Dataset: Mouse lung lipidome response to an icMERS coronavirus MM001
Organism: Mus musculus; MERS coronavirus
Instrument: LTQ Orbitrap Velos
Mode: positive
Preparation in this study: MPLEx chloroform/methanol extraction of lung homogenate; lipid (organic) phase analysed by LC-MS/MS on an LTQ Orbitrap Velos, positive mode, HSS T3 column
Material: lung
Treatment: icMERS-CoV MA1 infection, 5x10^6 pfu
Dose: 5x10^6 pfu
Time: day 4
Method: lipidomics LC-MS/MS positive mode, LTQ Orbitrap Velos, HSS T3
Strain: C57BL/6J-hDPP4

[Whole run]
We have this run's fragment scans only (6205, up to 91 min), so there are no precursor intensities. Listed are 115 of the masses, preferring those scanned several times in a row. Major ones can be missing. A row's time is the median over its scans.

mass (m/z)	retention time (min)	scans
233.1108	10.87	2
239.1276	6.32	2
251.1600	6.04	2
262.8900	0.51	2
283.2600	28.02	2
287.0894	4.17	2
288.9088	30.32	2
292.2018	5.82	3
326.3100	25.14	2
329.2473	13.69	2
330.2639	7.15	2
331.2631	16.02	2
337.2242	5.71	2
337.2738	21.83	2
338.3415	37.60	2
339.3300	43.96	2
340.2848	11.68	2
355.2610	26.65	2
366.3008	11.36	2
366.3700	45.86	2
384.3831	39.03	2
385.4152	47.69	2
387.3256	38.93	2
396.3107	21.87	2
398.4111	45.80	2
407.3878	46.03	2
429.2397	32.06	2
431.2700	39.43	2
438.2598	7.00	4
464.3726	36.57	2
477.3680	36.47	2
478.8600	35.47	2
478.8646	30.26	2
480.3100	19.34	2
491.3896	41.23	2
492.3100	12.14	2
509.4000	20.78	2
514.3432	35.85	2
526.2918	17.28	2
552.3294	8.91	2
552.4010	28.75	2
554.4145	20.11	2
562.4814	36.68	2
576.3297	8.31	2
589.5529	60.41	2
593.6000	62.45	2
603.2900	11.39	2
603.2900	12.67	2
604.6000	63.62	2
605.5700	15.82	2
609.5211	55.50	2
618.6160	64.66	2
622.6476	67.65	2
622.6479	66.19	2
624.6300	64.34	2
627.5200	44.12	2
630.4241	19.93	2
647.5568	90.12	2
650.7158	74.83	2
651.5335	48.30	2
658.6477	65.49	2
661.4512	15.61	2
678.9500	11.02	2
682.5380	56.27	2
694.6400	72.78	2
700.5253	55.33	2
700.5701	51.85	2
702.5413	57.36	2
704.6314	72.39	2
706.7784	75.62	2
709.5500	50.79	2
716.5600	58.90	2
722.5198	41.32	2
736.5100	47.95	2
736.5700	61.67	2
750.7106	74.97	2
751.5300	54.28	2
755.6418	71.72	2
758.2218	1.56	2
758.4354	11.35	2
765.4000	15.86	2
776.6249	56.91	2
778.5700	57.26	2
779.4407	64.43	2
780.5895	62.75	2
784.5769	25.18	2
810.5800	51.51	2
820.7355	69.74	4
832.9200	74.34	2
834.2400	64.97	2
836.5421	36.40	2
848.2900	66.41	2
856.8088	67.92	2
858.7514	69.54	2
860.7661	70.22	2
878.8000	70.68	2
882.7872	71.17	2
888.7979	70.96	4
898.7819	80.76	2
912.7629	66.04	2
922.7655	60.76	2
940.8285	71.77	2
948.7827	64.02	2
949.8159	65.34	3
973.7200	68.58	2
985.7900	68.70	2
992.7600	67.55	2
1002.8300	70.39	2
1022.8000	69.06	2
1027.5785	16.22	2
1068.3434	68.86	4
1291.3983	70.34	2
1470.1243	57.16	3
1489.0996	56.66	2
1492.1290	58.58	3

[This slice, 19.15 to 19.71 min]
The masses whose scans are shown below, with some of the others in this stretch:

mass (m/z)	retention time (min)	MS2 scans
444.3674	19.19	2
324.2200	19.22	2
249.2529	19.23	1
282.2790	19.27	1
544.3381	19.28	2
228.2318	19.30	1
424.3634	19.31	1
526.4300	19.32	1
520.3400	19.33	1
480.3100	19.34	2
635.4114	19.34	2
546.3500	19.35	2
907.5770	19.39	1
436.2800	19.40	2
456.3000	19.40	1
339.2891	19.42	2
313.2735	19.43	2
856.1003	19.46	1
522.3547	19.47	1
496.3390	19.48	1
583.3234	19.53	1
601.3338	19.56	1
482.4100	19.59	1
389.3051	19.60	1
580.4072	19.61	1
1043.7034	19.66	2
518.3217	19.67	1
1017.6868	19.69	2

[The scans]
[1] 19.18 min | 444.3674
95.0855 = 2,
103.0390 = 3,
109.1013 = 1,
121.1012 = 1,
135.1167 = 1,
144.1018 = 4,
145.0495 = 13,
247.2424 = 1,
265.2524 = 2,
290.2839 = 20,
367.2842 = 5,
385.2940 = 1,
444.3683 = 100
Best ion formula, uncertain: C25H50NO5+.
Fragment ions: 95.0855 = C7H11+; 103.0390 = C4H7O3+; 109.1013 = C8H13+; 121.1012 = C9H13+; 135.1167 = C10H15+; 144.1018 = C7H14NO2+; 145.0495 = C6H9O4+; 265.2524 = C18H33O+ (C7H17NO4 lost); 367.2842 = C22H39O4+; 385.2940 = C22H41O5+ (C3H9N lost); 444.3683 = C25H50NO5+ precursor

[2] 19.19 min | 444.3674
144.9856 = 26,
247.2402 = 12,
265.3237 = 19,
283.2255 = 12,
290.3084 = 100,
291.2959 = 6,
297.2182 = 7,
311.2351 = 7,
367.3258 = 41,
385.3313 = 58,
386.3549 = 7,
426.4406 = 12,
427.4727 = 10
Best ion formula, uncertain: C25H50NO5+. This scan alone may not settle the call.

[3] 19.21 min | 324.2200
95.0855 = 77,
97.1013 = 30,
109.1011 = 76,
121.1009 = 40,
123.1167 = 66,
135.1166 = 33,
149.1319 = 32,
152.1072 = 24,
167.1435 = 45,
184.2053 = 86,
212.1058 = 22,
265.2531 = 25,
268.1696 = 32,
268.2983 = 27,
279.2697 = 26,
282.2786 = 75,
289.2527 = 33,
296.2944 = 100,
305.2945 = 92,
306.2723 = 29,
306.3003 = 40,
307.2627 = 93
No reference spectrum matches. No confident formula. Fragments with one fitting formula: 135.1166 C10H15+, 123.1167 C9H15+, 121.1009 C9H13+, 109.1011 C8H13+, 97.1013 C7H13+, 95.0855 C7H11+.

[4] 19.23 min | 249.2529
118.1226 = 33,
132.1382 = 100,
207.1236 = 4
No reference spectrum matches. No confident formula. Fragments with one fitting formula: 132.1382 C7H18NO+, 118.1226 C6H16NO+.

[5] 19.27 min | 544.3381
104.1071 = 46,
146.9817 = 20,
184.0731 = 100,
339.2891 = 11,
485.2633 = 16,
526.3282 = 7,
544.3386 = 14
Probably LPC 20:4, C28H50NO7P, as [M+H]+.
Fragment ions: 104.1071 = C5H14NO+; 184.0731 = C5H15NO4P+; 339.2891 = C21H39O3+; 485.2633 = C25H42O7P+ (C3H9N lost); 526.3282 = C28H49NO6P+ (H2O lost); 544.3386 = C28H51NO7P+ precursor

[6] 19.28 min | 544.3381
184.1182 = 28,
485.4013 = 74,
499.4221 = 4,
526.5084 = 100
Best ion formula, uncertain: C28H51NO7P+. This scan alone may not settle the call. Some main peaks are unassigned, so the spectrum may be mixed.

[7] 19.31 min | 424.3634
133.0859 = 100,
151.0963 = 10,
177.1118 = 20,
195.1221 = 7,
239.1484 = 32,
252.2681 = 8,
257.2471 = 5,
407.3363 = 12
[M+NH4]+ of C22H46O6: Laureth-5, CCCCCCCCCCCCOCCOCCOCCOCCOCCO, or an isomer much like it.
Chance of each structure for C22H46O6 [M+NH4]+: Laureth-5, CCCCCCCCCCCCOCCOCCOCCOCCOCCO: 0.38; something else: 0.62
Fragment ions: 151.0963 = C6H15O4+; 195.1221 = C8H19O5+; 239.1484 = C10H23O6+ (C12H27N lost); 407.3363 = C22H47O6+ (NH3 lost)

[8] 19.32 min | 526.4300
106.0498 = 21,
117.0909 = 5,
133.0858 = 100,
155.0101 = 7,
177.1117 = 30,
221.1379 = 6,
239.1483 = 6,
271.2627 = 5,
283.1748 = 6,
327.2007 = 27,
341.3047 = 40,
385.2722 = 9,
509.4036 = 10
Ion formula C27H60NO8+; adduct and structure open. Class: Organooxygen compounds.
Fragment ions: 117.0909 = C6H13O2+; 239.1483 = C10H23O6+; 271.2627 = C17H35O2+; 283.1748 = C12H27O7+; 327.2007 = C14H31O8+ (C13H29N lost); 509.4036 = C27H57O8+ (NH3 lost)

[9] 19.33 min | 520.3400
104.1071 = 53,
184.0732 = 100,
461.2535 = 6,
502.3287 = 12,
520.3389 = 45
Lipid: LPC 18:2 (C26H50NO7P, [M+H]+).
Fragment ions: 104.1071 = C5H14NO+; 184.0732 = C5H15NO4P+; 502.3287 = C26H49NO6P+ (H2O lost); 520.3389 = C26H51NO7P+ precursor

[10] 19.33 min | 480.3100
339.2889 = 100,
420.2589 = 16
Level 3: LPE 18:1 | C23H46NO7P | [M+H]+.
Fragment ions: 339.2889 = C21H39O3+ (C2H8NO4P lost)

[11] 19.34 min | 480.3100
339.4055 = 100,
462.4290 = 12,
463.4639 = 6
Ion formula C23H47NO7P+; adduct and structure open. This scan alone may not settle the call. Some main peaks are unassigned, so the spectrum may be mixed.

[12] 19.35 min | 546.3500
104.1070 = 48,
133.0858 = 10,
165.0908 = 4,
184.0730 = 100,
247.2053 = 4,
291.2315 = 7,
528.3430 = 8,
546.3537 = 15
Ion C28H53NO7P+, likely [M+H]+ of C28H52NO7P; structure open. Class: Glycerophospholipids.
Fragment ions: 104.1070 = C5H14NO+; 165.0908 = C10H13O2+; 184.0730 = C5H15NO4P+; 247.2053 = C17H27O+; 291.2315 = C19H31O2+; 528.3430 = C28H51NO6P+ (H2O lost); 546.3537 = C28H53NO7P+ precursor

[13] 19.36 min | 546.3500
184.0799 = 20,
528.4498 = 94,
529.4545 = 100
Ion formula C28H53NO7P+; adduct and structure open. This scan alone may not settle the call. Some main peaks are unassigned, so the spectrum may be mixed.

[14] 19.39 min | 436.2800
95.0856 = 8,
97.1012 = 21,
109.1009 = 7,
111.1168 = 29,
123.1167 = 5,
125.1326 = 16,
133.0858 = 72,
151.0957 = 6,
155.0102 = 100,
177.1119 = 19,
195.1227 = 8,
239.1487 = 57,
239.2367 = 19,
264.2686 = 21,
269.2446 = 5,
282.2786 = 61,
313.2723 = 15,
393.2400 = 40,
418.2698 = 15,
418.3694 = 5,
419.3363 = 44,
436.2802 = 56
Tentatively the lipid LPE O-16:2 (C21H42NO6P, [M+H]+). This scan alone may not settle the call.
Fragment ions: 95.0856 = C7H11+; 97.1012 = C7H13+; 109.1009 = C8H13+; 111.1168 = C8H15+; 123.1167 = C9H15+; 125.1326 = C9H17+; 155.0102 = C3H8O5P+; 239.2367 = C16H31O+ (C5H12NO5P lost); 264.2686 = C18H34N+ (C3H9O6P lost); 282.2786 = C18H36NO+ (C3H7O5P lost); 313.2723 = C19H37O3+ (C2H6NO3P lost); 393.2400 = C19H38O6P+ (C2H5N lost); 418.2698 = C21H41NO5P+ (H2O lost); 436.2802 = C21H43NO6P+ precursor

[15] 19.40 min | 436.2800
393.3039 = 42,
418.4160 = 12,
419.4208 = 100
Best ion formula, uncertain: C21H43NO6P+. This scan alone may not settle the call. Some main peaks are unassigned, so the spectrum may be mixed.

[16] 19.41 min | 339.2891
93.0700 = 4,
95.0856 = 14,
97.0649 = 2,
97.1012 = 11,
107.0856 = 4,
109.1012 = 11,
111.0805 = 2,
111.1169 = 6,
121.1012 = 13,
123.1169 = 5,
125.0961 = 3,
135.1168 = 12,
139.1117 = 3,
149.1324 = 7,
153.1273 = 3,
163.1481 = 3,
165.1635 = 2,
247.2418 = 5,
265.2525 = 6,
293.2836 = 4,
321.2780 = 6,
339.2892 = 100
Ion formula C21H39O3+; adduct and structure open.
Fragment ions: 93.0700 = C7H9+; 95.0856 = C7H11+; 97.0649 = C6H9O+; 97.1012 = C7H13+; 107.0856 = C8H11+; 109.1012 = C8H13+; 111.0805 = C7H11O+; 111.1169 = C8H15+; 121.1012 = C9H13+; 123.1169 = C9H15+; 125.0961 = C8H13O+; 135.1168 = C10H15+; 139.1117 = C9H15O+; 149.1324 = C11H17+ (C10H22O3 lost); 153.1273 = C10H17O+ (C11H22O2 lost); 163.1481 = C12H19+ (C9H20O3 lost); 165.1635 = C12H21+ (C9H18O3 lost); 247.2418 = C18H31+ (C3H8O3 lost); 265.2525 = C18H33O+ (C3H6O2 lost); 293.2836 = C20H37O+ (CH2O2 lost); 321.2780 = C21H37O2+ (H2O lost); 339.2892 = C21H39O3+ precursor

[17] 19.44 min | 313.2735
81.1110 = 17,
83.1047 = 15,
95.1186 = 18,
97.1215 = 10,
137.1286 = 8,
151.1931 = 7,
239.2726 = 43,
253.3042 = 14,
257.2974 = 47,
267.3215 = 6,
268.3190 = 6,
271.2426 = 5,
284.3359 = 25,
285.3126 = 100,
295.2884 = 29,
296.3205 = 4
Ion formula C19H37O3+; adduct and structure open. This scan alone may not settle the call.

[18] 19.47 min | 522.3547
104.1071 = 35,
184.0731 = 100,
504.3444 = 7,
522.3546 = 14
Lipid: LPC 18:1 (C26H52NO7P, [M+H]+).
Fragment ions: 104.1071 = C5H14NO+; 184.0731 = C5H15NO4P+; 504.3444 = C26H51NO6P+ (H2O lost); 522.3546 = C26H53NO7P+ precursor

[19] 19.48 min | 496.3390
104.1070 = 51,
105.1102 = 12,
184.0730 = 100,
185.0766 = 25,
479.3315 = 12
Lipid: LPC 16:0 (C24H50NO7P, [M+H]+).
Fragment ions: 104.1070 = C5H14NO+; 184.0730 = C5H15NO4P+

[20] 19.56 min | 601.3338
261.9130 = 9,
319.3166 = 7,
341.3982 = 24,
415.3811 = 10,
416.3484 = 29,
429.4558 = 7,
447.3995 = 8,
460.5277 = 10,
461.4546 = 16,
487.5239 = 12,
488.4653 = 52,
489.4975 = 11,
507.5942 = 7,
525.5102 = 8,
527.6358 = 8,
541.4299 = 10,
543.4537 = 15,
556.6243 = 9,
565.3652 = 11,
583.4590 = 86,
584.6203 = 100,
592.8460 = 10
Best ion formula, uncertain: C27H54O12P+. Another ion of the same compound would help confirm this. Some main peaks are unassigned, so the spectrum may be mixed.

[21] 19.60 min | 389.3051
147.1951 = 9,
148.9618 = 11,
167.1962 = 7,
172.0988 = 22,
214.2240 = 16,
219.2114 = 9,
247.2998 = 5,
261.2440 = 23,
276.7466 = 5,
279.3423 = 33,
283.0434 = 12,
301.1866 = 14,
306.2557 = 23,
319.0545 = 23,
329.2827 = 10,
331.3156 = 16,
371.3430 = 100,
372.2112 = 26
Best ion formula, uncertain: C25H41O3+. This scan alone may not settle the call. Some main peaks are unassigned, so the spectrum may be mixed.

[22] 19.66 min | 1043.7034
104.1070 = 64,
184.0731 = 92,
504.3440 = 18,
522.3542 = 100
Ion formula C52H105N2O14P2+; adduct and structure open. Class: Glycerophospholipids.
Fragment ions: 104.1070 = C5H14NO+; 184.0731 = C5H15NO4P+

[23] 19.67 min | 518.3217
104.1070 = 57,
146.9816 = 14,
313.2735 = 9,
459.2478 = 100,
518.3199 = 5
Lipid LPC 16:0 (C24H50NO7P, [M+Na]+); chains and positions are not fixed.
Fragment ions: 104.1070 = C5H14NO+; 146.9816 = C2H5NaO4P+; 313.2735 = C19H37O3+; 459.2478 = C21H41NaO7P+ (C3H9N lost); 518.3199 = C24H50NNaO7P+ precursor

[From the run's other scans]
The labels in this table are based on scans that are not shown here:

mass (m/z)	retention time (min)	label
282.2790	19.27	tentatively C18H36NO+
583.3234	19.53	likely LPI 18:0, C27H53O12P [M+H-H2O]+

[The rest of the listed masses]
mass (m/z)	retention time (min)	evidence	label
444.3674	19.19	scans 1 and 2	tentatively C25H50NO5+
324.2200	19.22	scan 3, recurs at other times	no label (perhaps background, or a peak's tail)
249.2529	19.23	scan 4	no label
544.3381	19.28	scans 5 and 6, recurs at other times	likely LPC 20:4, C28H50NO7P [M+H]+ (perhaps background, or a peak's tail)
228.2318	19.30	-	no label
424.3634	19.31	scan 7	Laureth-5 or an isomer, C22H46O6 [M+NH4]+, usually a lab contaminant
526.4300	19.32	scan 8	C27H60NO8+
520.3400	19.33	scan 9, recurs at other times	LPC 18:2, C26H50NO7P [M+H]+ (perhaps background, or a peak's tail)
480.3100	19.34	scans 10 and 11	LPE 18:1, C23H46NO7P [M+H]+
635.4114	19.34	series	probably a PEG-type polymer or detergent, one of a series with steps of C2H4O
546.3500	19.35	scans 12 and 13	probably C28H52NO7P [M+H]+
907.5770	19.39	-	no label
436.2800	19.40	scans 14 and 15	tentatively LPE O-16:2, C21H42NO6P [M+H]+
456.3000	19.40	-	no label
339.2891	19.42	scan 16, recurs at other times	C21H39O3+ (perhaps background, or a peak's tail)
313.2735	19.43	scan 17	probably C19H37O3+
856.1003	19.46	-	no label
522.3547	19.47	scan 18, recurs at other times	LPC 18:1, C26H52NO7P [M+H]+ (perhaps background, or a peak's tail)
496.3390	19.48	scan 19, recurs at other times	LPC 16:0, C24H50NO7P [M+H]+ (perhaps background, or a peak's tail)
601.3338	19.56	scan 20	tentatively C27H54O12P+ (the spectrum may be mixed)
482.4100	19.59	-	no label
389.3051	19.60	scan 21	tentatively C25H41O3+ (the spectrum may be mixed)
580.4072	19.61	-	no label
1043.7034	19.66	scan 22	C52H105N2O14P2+
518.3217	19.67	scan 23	LPC 16:0, C24H50NO7P [M+Na]+
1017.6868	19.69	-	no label